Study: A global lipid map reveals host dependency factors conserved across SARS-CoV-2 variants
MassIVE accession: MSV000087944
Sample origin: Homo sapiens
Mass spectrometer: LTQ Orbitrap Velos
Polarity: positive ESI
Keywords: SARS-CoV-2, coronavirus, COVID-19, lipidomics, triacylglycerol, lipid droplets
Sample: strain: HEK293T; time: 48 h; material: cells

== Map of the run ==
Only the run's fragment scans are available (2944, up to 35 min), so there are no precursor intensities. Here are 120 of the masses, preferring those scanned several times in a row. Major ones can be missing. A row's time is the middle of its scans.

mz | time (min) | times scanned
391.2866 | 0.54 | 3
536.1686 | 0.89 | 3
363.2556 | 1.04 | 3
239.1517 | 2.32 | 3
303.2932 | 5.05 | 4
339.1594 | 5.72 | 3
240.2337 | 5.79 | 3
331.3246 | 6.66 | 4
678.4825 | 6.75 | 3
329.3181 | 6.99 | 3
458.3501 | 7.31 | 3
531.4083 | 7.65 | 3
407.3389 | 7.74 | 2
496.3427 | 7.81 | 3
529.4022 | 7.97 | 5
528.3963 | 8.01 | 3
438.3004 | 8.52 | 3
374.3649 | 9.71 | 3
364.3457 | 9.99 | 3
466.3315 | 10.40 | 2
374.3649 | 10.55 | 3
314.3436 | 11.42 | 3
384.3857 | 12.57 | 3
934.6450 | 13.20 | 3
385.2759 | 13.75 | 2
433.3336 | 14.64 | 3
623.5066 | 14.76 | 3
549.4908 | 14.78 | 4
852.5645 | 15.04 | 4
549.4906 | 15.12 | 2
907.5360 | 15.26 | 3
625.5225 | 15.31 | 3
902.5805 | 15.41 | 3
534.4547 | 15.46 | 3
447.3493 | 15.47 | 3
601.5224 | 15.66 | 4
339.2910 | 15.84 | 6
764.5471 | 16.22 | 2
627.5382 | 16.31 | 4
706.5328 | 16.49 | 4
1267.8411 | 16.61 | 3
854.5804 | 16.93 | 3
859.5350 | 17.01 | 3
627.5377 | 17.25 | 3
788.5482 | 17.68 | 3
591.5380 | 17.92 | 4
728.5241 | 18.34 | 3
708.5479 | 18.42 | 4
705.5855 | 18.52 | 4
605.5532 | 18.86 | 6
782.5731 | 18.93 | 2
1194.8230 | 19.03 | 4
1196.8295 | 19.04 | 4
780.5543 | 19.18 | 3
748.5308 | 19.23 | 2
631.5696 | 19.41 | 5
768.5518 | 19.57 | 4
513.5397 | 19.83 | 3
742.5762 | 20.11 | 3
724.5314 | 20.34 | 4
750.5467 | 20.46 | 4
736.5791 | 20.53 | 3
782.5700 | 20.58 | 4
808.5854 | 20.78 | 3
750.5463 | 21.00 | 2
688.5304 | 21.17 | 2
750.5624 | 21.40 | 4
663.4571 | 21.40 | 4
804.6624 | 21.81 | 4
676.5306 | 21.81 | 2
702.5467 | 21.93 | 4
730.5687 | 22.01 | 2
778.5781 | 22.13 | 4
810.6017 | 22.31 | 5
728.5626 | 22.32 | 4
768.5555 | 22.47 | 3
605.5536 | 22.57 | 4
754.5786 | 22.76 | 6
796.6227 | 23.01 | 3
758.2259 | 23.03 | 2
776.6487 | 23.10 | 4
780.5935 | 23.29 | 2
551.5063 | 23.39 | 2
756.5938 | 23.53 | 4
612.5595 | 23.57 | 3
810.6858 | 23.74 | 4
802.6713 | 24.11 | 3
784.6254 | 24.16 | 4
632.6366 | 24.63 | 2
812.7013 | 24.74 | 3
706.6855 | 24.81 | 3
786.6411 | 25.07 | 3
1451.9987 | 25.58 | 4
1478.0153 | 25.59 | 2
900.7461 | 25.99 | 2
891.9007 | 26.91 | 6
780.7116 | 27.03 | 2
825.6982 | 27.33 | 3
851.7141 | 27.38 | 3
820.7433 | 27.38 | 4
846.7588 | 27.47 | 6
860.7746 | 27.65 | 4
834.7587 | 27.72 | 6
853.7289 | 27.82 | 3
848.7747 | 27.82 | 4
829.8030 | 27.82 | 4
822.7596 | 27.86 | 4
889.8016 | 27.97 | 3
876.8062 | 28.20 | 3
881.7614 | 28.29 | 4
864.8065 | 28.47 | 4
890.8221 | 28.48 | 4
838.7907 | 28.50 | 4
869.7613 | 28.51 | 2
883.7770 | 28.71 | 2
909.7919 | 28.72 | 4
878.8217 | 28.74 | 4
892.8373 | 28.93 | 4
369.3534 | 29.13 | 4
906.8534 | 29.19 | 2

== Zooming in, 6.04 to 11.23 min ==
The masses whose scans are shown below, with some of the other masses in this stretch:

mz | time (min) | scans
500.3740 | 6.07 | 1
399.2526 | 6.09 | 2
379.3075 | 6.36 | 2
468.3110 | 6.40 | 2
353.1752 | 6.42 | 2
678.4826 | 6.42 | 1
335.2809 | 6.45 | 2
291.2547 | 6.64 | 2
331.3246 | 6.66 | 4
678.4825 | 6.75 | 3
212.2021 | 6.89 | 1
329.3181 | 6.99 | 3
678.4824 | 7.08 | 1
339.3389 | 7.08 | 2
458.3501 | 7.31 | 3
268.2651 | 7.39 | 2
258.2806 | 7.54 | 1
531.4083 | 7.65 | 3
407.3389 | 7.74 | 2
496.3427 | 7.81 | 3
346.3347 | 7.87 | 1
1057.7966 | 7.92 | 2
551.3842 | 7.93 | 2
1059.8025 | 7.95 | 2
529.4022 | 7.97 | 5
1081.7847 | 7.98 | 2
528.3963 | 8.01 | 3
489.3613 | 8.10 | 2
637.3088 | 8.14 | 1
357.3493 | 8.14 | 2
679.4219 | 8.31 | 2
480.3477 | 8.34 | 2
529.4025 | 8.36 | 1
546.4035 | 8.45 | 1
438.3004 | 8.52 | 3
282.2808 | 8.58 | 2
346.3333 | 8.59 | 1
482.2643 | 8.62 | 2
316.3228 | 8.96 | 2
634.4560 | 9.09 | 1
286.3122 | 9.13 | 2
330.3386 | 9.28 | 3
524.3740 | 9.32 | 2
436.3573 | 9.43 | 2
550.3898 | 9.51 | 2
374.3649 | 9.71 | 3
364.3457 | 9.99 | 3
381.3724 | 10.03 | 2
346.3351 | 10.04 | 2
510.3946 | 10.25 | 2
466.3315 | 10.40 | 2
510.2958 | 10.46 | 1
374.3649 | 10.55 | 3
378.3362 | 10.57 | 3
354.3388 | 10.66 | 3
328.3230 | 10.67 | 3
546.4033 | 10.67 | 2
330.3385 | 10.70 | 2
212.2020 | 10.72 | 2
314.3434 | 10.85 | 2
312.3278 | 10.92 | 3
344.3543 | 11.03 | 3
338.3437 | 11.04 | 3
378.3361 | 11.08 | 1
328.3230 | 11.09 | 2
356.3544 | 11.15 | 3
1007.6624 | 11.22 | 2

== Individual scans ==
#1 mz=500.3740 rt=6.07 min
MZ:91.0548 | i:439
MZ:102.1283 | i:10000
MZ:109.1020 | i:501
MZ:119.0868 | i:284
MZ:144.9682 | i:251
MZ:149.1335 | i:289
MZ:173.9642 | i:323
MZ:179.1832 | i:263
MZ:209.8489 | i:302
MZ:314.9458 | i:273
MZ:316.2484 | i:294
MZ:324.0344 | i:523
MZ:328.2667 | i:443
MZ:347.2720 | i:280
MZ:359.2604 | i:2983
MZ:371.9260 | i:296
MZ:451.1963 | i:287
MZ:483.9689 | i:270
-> By mass alone: 109.1020 C8H13+, 102.1283 C6H16N+.

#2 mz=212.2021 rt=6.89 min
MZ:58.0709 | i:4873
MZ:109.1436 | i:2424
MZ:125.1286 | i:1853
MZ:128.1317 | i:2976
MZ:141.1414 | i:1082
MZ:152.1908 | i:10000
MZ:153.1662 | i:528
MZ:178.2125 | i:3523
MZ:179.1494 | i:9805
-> Ion formula probably C13H26NO+. A better scan would help confirm this. Much of the strong signal is not assigned to this ion.

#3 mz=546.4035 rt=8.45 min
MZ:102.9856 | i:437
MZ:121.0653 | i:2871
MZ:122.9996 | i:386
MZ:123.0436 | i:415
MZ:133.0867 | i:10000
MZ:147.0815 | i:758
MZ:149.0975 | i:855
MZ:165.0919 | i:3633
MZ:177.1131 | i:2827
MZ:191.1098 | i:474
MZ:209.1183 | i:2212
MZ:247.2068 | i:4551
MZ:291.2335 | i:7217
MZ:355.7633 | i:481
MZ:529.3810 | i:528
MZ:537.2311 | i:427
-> Tentatively CCCCCCCCCc1ccc(OCCOCCOCCOCCOCCOCCOCCO)cc1 or a related isomer (C29H52O8, [M+NH4]+). Confidence 0.51.
Annotated peaks:
  m/z 121.0653 C8H9O+
  m/z 147.0815 C10H11O+
  m/z 149.0975 C10H13O+
  m/z 165.0919 C10H13O2+
  m/z 209.1183 C12H17O3+
  m/z 247.2068 C17H27O+
  m/z 291.2335 C19H31O2+
Possible structures for C29H52O8 [M+NH4]+ (probability):
  CCCCCCCCCc1ccc(OCCOCCOCCOCCOCCOCCOCCO)cc1, p=21%
  CCCCCCC(C)(C)c1ccc(OCCOCCOCCOCCOCCOCCOCCO)cc1, p=17%
  none of these, p=62%

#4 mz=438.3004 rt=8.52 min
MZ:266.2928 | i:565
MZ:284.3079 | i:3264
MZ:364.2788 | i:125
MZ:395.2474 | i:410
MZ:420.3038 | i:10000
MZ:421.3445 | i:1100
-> Composition C21H45NO6P+; not identified further. A better scan would help confirm this. Much of the strong signal is not assigned to this ion.

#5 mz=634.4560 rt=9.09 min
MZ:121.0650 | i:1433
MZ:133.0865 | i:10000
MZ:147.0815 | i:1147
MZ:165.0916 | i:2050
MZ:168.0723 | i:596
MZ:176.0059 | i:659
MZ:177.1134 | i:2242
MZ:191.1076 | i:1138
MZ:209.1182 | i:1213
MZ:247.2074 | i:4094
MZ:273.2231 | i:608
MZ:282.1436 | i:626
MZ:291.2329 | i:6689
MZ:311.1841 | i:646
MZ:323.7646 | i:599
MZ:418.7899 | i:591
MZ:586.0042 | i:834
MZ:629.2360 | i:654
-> Nonoxynol-9, CCCCCCCCCc1ccc(OCCOCCOCCOCCOCCOCCOCCOCCOCCO)cc1 or a close isomer (C33H60O10, [M+NH4]+). Confidence 0.96. Likely class: Phenol ethers.
Annotated peaks:
  m/z 121.0650 C8H9O+
  m/z 133.0865 C6H13O3+
  m/z 147.0815 C10H11O+
  m/z 165.0916 C10H13O2+
  m/z 177.1134 C8H17O4+
  m/z 191.1076 C12H15O2+
  m/z 209.1182 C12H17O3+
  m/z 247.2074 C17H27O+
  m/z 273.2231 C19H29O+
  m/z 291.2329 C19H31O2+
Possible structures for C33H60O10 [M+NH4]+ (probability):
  Nonoxynol-9, CCCCCCCCCc1ccc(OCCOCCOCCOCCOCCOCCOCCOCCOCCO)cc1, p=32%
  CCC(C)CC(C)(CC)c1ccc(OCCOCCOCCOCCOCCOCCOCCOCCOCCO)cc1, p=6%
  CCC(C)CCC(CC)c1ccc(OCCOCCOCCOCCOCCOCCOCCOCCOCCO)cc1, p=5%
  CCCCCCC(C)(C)c1ccc(OCCOCCOCCOCCOCCOCCOCCOCCOCCO)cc1, p=4%
  none of these, p=53%

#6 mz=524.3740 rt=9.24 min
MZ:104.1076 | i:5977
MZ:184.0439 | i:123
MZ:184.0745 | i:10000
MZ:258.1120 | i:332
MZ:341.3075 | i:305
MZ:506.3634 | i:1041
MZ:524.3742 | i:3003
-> Fragments are those of a lysophosphatidylcholine. Mass fits LPC 18:0, C26H54NO7P, as [M+H]+.
Annotated peaks:
  m/z 104.1076 C5H14NO+
  m/z 184.0745 C5H15NO4P+
  m/z 506.3634 C26H53NO6P+ loss of H2O
  m/z 524.3742 precursor

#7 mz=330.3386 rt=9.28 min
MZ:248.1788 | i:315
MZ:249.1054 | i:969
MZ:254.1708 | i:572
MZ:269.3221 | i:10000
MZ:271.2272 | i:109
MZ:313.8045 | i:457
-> Composition C20H44NO2+; not identified further. Confidence 0.99.
Annotated peaks:
  m/z 269.3221 C19H41+ loss of CH3NO2
Possible structures for C20H40O2 [M+NH4]+ (probability):
  eicosanoate, CCCCCCCCCCCCCCCCCCCC(=O)O, p=49%
  ethyl stearate, CCCCCCCCCCCCCCCCCC(=O)OCC, p=7%
  Decyl decanoate, CCCCCCCCCCOC(=O)CCCCCCCCC, p=4%
  none of these, p=40%

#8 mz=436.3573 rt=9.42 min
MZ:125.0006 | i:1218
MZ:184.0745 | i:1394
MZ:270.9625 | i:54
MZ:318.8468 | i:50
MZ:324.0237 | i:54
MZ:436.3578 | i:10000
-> Composition C23H51NO4P+; not identified further. Confidence 0.91.
Annotated peaks:
  m/z 125.0006 C2H6O4P+
  m/z 184.0745 C5H15NO4P+
  m/z 436.3578 precursor
Possible structures (probability):
  2-[hydroxy(octadecoxy)phosphoryl]oxyethyl-trimethylazanium, CCCCCCCCCCCCCCCCCCOP(=O)([O-])OCC[N+](C)(C)C as [M+H]+, p=28%
  CCCCCCCCCCCCCCCCC(C)OP(=O)(O)OCC[N+](C)(C)C as [M]+, p=7%
  CCCCCCCCCCCOP(=O)([O-])OCC[N+](C)(C)CCCCCCCC as [M+H]+, p=6%
  CCCCCCCCCCCCCCC(CCC)OP(=O)(O)OCC[N+](C)(C)C as [M]+, p=6%
  none of these, p=53%

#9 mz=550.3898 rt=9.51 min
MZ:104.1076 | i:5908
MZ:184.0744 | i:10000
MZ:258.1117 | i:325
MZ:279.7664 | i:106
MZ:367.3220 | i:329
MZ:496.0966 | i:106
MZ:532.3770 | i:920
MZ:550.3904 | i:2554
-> Level 3: LPC 20:1 | C28H56NO7P | [M+H]+.
Annotated peaks:
  m/z 104.1076 C5H14NO+
  m/z 184.0744 C5H15NO4P+
  m/z 550.3904 precursor

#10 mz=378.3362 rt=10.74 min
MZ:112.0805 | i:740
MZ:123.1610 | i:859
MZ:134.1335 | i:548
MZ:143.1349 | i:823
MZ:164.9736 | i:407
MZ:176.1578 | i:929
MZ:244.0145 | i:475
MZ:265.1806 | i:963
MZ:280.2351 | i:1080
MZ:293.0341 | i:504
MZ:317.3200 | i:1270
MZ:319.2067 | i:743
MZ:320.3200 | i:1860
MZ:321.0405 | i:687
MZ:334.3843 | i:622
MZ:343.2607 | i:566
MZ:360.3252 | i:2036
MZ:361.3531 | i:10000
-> Composition C22H45NNaO2+; not identified further. Another ion of the same compound would help confirm this. Much of the strong signal is not assigned to this ion.

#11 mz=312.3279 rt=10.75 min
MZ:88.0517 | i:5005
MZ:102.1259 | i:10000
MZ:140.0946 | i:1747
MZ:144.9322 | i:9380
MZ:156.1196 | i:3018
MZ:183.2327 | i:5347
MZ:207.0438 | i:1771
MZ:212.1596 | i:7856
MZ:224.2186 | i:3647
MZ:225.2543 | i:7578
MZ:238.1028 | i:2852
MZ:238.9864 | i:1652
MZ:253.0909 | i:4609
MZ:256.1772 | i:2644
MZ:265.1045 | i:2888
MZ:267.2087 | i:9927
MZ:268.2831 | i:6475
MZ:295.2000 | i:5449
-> Composition C20H42NO+; not identified further. A better scan would help confirm this. Much of the strong signal is not assigned to this ion.

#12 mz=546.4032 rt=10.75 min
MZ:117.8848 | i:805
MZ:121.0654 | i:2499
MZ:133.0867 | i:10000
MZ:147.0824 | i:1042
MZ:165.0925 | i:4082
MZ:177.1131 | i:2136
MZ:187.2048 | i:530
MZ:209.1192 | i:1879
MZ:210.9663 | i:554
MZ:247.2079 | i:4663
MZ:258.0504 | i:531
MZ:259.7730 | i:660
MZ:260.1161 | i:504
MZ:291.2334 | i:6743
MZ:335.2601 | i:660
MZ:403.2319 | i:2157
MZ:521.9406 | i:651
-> Tentatively CCCCCCCCCc1ccc(OCCOCCOCCOCCOCCOCCOCCO)cc1 or a related isomer (C29H52O8, [M+NH4]+). Confidence 0.51.
Annotated peaks:
  m/z 121.0654 C8H9O+
  m/z 165.0925 C10H13O2+
  m/z 209.1192 C12H17O3+
  m/z 247.2079 C17H27O+
  m/z 291.2334 C19H31O2+
Possible structures for C29H52O8 [M+NH4]+ (probability):
  CCCCCCCCCc1ccc(OCCOCCOCCOCCOCCOCCOCCO)cc1, p=21%
  CCCCCCC(C)(C)c1ccc(OCCOCCOCCOCCOCCOCCOCCO)cc1, p=17%
  none of these, p=62%

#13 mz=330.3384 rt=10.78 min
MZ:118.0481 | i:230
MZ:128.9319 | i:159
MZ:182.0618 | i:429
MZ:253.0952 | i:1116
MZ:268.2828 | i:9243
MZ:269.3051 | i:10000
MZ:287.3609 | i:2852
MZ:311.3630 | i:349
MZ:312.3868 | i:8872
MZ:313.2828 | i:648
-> Composition C20H44NO2+; not identified further. A better scan would help confirm this. Much of the strong signal is not assigned to this ion.

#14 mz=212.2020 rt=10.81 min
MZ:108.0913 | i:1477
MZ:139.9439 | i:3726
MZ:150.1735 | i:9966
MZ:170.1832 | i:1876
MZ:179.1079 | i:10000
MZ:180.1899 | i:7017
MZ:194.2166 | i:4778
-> Ion formula probably C13H26NO+. Much of the strong signal is not assigned to this ion.

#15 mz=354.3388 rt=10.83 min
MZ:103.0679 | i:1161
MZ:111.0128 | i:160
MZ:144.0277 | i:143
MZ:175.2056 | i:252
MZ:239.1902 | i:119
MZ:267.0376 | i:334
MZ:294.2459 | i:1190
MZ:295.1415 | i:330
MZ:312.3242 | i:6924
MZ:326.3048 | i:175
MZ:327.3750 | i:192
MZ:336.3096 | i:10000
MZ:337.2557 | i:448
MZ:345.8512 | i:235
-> Ion formula probably C22H44NO2+. A better scan would help confirm this. Much of the strong signal is not assigned to this ion.

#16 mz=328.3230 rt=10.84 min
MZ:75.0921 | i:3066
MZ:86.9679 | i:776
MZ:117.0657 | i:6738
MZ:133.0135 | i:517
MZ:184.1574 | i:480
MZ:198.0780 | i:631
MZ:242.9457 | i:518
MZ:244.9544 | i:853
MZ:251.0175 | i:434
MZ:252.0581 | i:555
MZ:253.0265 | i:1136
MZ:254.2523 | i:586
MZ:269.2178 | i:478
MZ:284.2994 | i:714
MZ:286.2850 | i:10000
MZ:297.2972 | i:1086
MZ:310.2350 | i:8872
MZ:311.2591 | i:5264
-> Ion formula probably C20H42NO2+. Much of the strong signal is not assigned to this ion.

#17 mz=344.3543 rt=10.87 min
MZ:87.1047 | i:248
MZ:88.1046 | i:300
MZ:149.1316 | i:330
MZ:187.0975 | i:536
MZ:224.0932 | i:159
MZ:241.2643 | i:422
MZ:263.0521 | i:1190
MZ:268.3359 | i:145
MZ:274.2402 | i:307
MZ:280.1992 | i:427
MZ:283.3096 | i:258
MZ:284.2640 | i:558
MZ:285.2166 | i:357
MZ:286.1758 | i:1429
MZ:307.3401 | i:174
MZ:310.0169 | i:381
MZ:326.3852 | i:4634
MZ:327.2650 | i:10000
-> Ion formula probably C21H46NO2+. A better scan would help confirm this. Much of the strong signal is not assigned to this ion.

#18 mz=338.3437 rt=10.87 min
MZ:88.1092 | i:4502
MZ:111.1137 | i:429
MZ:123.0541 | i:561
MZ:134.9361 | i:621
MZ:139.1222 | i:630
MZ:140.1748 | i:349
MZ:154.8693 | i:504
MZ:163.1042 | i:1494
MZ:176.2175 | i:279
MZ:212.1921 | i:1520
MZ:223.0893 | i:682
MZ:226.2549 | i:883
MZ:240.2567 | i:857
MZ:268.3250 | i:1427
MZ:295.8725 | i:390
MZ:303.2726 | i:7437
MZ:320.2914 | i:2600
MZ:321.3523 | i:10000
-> Ion formula probably C22H44NO+. A better scan would help confirm this. Much of the strong signal is not assigned to this ion.

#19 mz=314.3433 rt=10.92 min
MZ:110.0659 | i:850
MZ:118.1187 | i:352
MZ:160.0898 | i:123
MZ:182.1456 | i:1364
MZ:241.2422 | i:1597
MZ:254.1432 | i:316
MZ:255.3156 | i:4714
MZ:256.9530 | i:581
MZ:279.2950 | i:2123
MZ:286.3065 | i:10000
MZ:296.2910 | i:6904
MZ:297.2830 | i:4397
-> Ion formula probably C20H44NO+. A better scan would help confirm this. Much of the strong signal is not assigned to this ion.

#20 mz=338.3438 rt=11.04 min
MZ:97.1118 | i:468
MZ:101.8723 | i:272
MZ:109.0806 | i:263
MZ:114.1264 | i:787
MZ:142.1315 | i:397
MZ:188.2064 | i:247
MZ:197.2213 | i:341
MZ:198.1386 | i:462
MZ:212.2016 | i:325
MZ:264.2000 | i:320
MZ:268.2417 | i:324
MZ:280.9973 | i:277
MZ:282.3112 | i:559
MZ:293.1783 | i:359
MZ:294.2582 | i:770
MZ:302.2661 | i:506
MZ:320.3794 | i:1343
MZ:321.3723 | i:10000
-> Ion formula probably C22H44NO+. Another ion of the same compound would help confirm this. Much of the strong signal is not assigned to this ion.

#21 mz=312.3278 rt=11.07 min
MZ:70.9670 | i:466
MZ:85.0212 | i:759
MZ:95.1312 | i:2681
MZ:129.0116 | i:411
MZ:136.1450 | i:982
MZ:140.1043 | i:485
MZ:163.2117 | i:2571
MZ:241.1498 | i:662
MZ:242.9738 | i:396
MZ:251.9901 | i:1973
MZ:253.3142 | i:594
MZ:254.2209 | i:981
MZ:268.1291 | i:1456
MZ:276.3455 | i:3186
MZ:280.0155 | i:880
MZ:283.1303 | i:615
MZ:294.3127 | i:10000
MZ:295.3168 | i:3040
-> Ion formula probably C20H42NO+. A better scan would help confirm this. Much of the strong signal is not assigned to this ion.

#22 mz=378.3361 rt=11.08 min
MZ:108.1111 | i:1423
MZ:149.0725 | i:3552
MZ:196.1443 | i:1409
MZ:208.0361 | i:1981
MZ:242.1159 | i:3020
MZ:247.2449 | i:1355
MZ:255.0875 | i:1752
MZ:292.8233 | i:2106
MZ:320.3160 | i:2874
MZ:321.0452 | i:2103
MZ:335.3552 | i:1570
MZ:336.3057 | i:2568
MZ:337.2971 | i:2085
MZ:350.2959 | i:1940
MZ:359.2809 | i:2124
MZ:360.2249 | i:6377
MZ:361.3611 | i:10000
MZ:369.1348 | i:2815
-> Ion formula probably C22H45NNaO2+. Another ion of the same compound would help confirm this. Much of the strong signal is not assigned to this ion.

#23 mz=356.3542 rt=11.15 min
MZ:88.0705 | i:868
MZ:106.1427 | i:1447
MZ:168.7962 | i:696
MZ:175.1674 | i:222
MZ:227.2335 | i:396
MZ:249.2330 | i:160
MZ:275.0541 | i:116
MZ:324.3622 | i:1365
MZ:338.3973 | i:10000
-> Composition C22H46NO2+; not identified further. Much of the strong signal is not assigned to this ion.

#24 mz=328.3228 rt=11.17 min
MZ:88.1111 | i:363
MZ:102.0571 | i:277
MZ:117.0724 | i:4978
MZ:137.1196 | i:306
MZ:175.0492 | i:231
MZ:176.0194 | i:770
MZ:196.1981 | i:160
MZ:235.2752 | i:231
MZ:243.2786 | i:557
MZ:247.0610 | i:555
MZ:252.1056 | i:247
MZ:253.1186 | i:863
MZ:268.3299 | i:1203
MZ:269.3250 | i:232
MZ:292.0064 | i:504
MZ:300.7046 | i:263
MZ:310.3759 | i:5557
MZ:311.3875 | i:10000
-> Composition C20H42NO2+; not identified further. Much of the strong signal is not assigned to this ion.

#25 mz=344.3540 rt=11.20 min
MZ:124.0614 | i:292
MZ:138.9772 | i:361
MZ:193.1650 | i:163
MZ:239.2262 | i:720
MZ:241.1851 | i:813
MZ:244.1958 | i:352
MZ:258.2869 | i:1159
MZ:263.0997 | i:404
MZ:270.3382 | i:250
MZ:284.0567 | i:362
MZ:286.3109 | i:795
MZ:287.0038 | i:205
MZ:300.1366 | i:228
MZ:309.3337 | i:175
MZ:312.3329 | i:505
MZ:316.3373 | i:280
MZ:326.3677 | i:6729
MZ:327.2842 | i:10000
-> Ion formula probably C21H46NO2+. Much of the strong signal is not assigned to this ion.

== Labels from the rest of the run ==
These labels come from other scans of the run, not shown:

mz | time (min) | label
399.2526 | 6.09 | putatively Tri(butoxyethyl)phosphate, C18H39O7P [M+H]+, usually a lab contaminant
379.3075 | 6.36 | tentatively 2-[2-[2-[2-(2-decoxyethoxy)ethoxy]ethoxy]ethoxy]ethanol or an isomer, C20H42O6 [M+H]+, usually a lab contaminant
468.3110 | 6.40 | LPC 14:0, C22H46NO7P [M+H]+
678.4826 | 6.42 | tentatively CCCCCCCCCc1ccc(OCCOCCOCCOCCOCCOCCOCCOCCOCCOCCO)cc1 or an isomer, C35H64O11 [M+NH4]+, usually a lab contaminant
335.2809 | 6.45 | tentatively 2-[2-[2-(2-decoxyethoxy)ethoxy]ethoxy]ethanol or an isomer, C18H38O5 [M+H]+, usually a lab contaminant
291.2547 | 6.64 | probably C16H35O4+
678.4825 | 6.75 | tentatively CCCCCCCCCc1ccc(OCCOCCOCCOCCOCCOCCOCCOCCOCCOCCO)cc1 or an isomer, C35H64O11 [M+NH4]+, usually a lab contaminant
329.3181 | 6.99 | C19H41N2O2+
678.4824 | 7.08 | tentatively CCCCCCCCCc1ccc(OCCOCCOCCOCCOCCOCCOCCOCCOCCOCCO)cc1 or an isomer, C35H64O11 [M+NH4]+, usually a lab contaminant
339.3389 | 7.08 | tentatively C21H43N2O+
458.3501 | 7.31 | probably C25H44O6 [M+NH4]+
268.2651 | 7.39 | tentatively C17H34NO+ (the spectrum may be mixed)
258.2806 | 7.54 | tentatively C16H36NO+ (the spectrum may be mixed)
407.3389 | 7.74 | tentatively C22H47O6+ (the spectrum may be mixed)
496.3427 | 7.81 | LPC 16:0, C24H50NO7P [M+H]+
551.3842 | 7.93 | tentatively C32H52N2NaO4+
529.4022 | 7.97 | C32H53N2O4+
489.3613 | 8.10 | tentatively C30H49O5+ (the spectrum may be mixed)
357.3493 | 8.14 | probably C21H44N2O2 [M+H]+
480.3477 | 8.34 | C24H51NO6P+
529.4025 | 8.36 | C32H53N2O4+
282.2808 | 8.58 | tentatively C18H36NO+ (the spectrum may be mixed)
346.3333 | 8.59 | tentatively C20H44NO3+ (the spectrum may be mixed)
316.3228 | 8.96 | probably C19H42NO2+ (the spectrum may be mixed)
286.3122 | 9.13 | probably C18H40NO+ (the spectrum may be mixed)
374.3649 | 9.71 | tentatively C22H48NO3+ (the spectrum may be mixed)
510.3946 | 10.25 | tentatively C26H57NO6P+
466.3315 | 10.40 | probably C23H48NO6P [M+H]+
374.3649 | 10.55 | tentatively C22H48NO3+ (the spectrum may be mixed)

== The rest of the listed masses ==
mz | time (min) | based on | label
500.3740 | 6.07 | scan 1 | no label
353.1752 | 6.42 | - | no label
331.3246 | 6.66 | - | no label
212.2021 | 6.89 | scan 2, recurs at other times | tentatively C13H26NO+ (the spectrum may be mixed) (perhaps background, or a peak's tail)
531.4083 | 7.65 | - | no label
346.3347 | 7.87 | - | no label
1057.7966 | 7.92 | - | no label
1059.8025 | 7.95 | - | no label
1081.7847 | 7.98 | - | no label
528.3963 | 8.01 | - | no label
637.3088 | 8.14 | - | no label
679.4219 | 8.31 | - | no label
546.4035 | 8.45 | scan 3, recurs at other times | tentatively CCCCCCCCCc1ccc(OCCOCCOCCOCCOCCOCCOCCO)cc1 or an isomer, C29H52O8 [M+NH4]+, usually a lab contaminant (perhaps background, or a peak's tail)
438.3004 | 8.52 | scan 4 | probably C21H45NO6P+ (the spectrum may be mixed)
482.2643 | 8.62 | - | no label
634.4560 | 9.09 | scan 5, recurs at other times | Nonoxynol-9 or an isomer, C33H60O10 [M+NH4]+, usually a lab contaminant (perhaps background, or a peak's tail)
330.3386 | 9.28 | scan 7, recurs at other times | C20H44NO2+ (perhaps background, or a peak's tail)
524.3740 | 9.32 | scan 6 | LPC 18:0, C26H54NO7P [M+H]+
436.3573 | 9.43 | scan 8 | C23H51NO4P+
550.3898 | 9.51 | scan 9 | LPC 20:1, C28H56NO7P [M+H]+
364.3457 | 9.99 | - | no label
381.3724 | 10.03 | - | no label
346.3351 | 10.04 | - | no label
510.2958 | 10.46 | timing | probably [M+2Na-H]+ of the molecule that gives 466.3315 (C23H48NO6P)
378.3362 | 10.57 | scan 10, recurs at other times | probably C22H45NNaO2+ (the spectrum may be mixed) (perhaps background, or a peak's tail)
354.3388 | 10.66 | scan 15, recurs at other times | tentatively C22H44NO2+ (the spectrum may be mixed) (perhaps background, or a peak's tail)
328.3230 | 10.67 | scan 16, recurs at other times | tentatively C20H42NO2+ (the spectrum may be mixed) (perhaps background, or a peak's tail)
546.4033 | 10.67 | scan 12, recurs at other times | tentatively CCCCCCCCCc1ccc(OCCOCCOCCOCCOCCOCCOCCO)cc1 or an isomer, C29H52O8 [M+NH4]+, usually a lab contaminant (perhaps background, or a peak's tail)
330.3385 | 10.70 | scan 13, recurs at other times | probably C20H44NO2+ (the spectrum may be mixed) (perhaps background, or a peak's tail)
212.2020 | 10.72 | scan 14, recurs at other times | tentatively C13H26NO+ (the spectrum may be mixed) (perhaps background, or a peak's tail)
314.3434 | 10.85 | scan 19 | tentatively C20H44NO+ (the spectrum may be mixed)
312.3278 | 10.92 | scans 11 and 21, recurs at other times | probably C20H42NO+ (the spectrum may be mixed) (perhaps background, or a peak's tail)
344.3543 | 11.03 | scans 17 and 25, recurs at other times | tentatively C21H46NO2+ (the spectrum may be mixed) (perhaps background, or a peak's tail)
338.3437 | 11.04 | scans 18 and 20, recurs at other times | tentatively C22H44NO+ (the spectrum may be mixed) (perhaps background, or a peak's tail)
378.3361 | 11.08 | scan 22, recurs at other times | tentatively C22H45NNaO2+ (the spectrum may be mixed) (perhaps background, or a peak's tail)
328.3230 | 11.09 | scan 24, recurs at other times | probably C20H42NO2+ (the spectrum may be mixed) (perhaps background, or a peak's tail)
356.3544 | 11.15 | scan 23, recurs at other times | probably C22H46NO2+ (the spectrum may be mixed) (perhaps background, or a peak's tail)
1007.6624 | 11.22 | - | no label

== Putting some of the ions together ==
- At 10.40 min, 2 masses probably come from one molecule, C23H48NO6P: 466.3315 [M+H]+ and 510.2958 [M+2Na-H]+.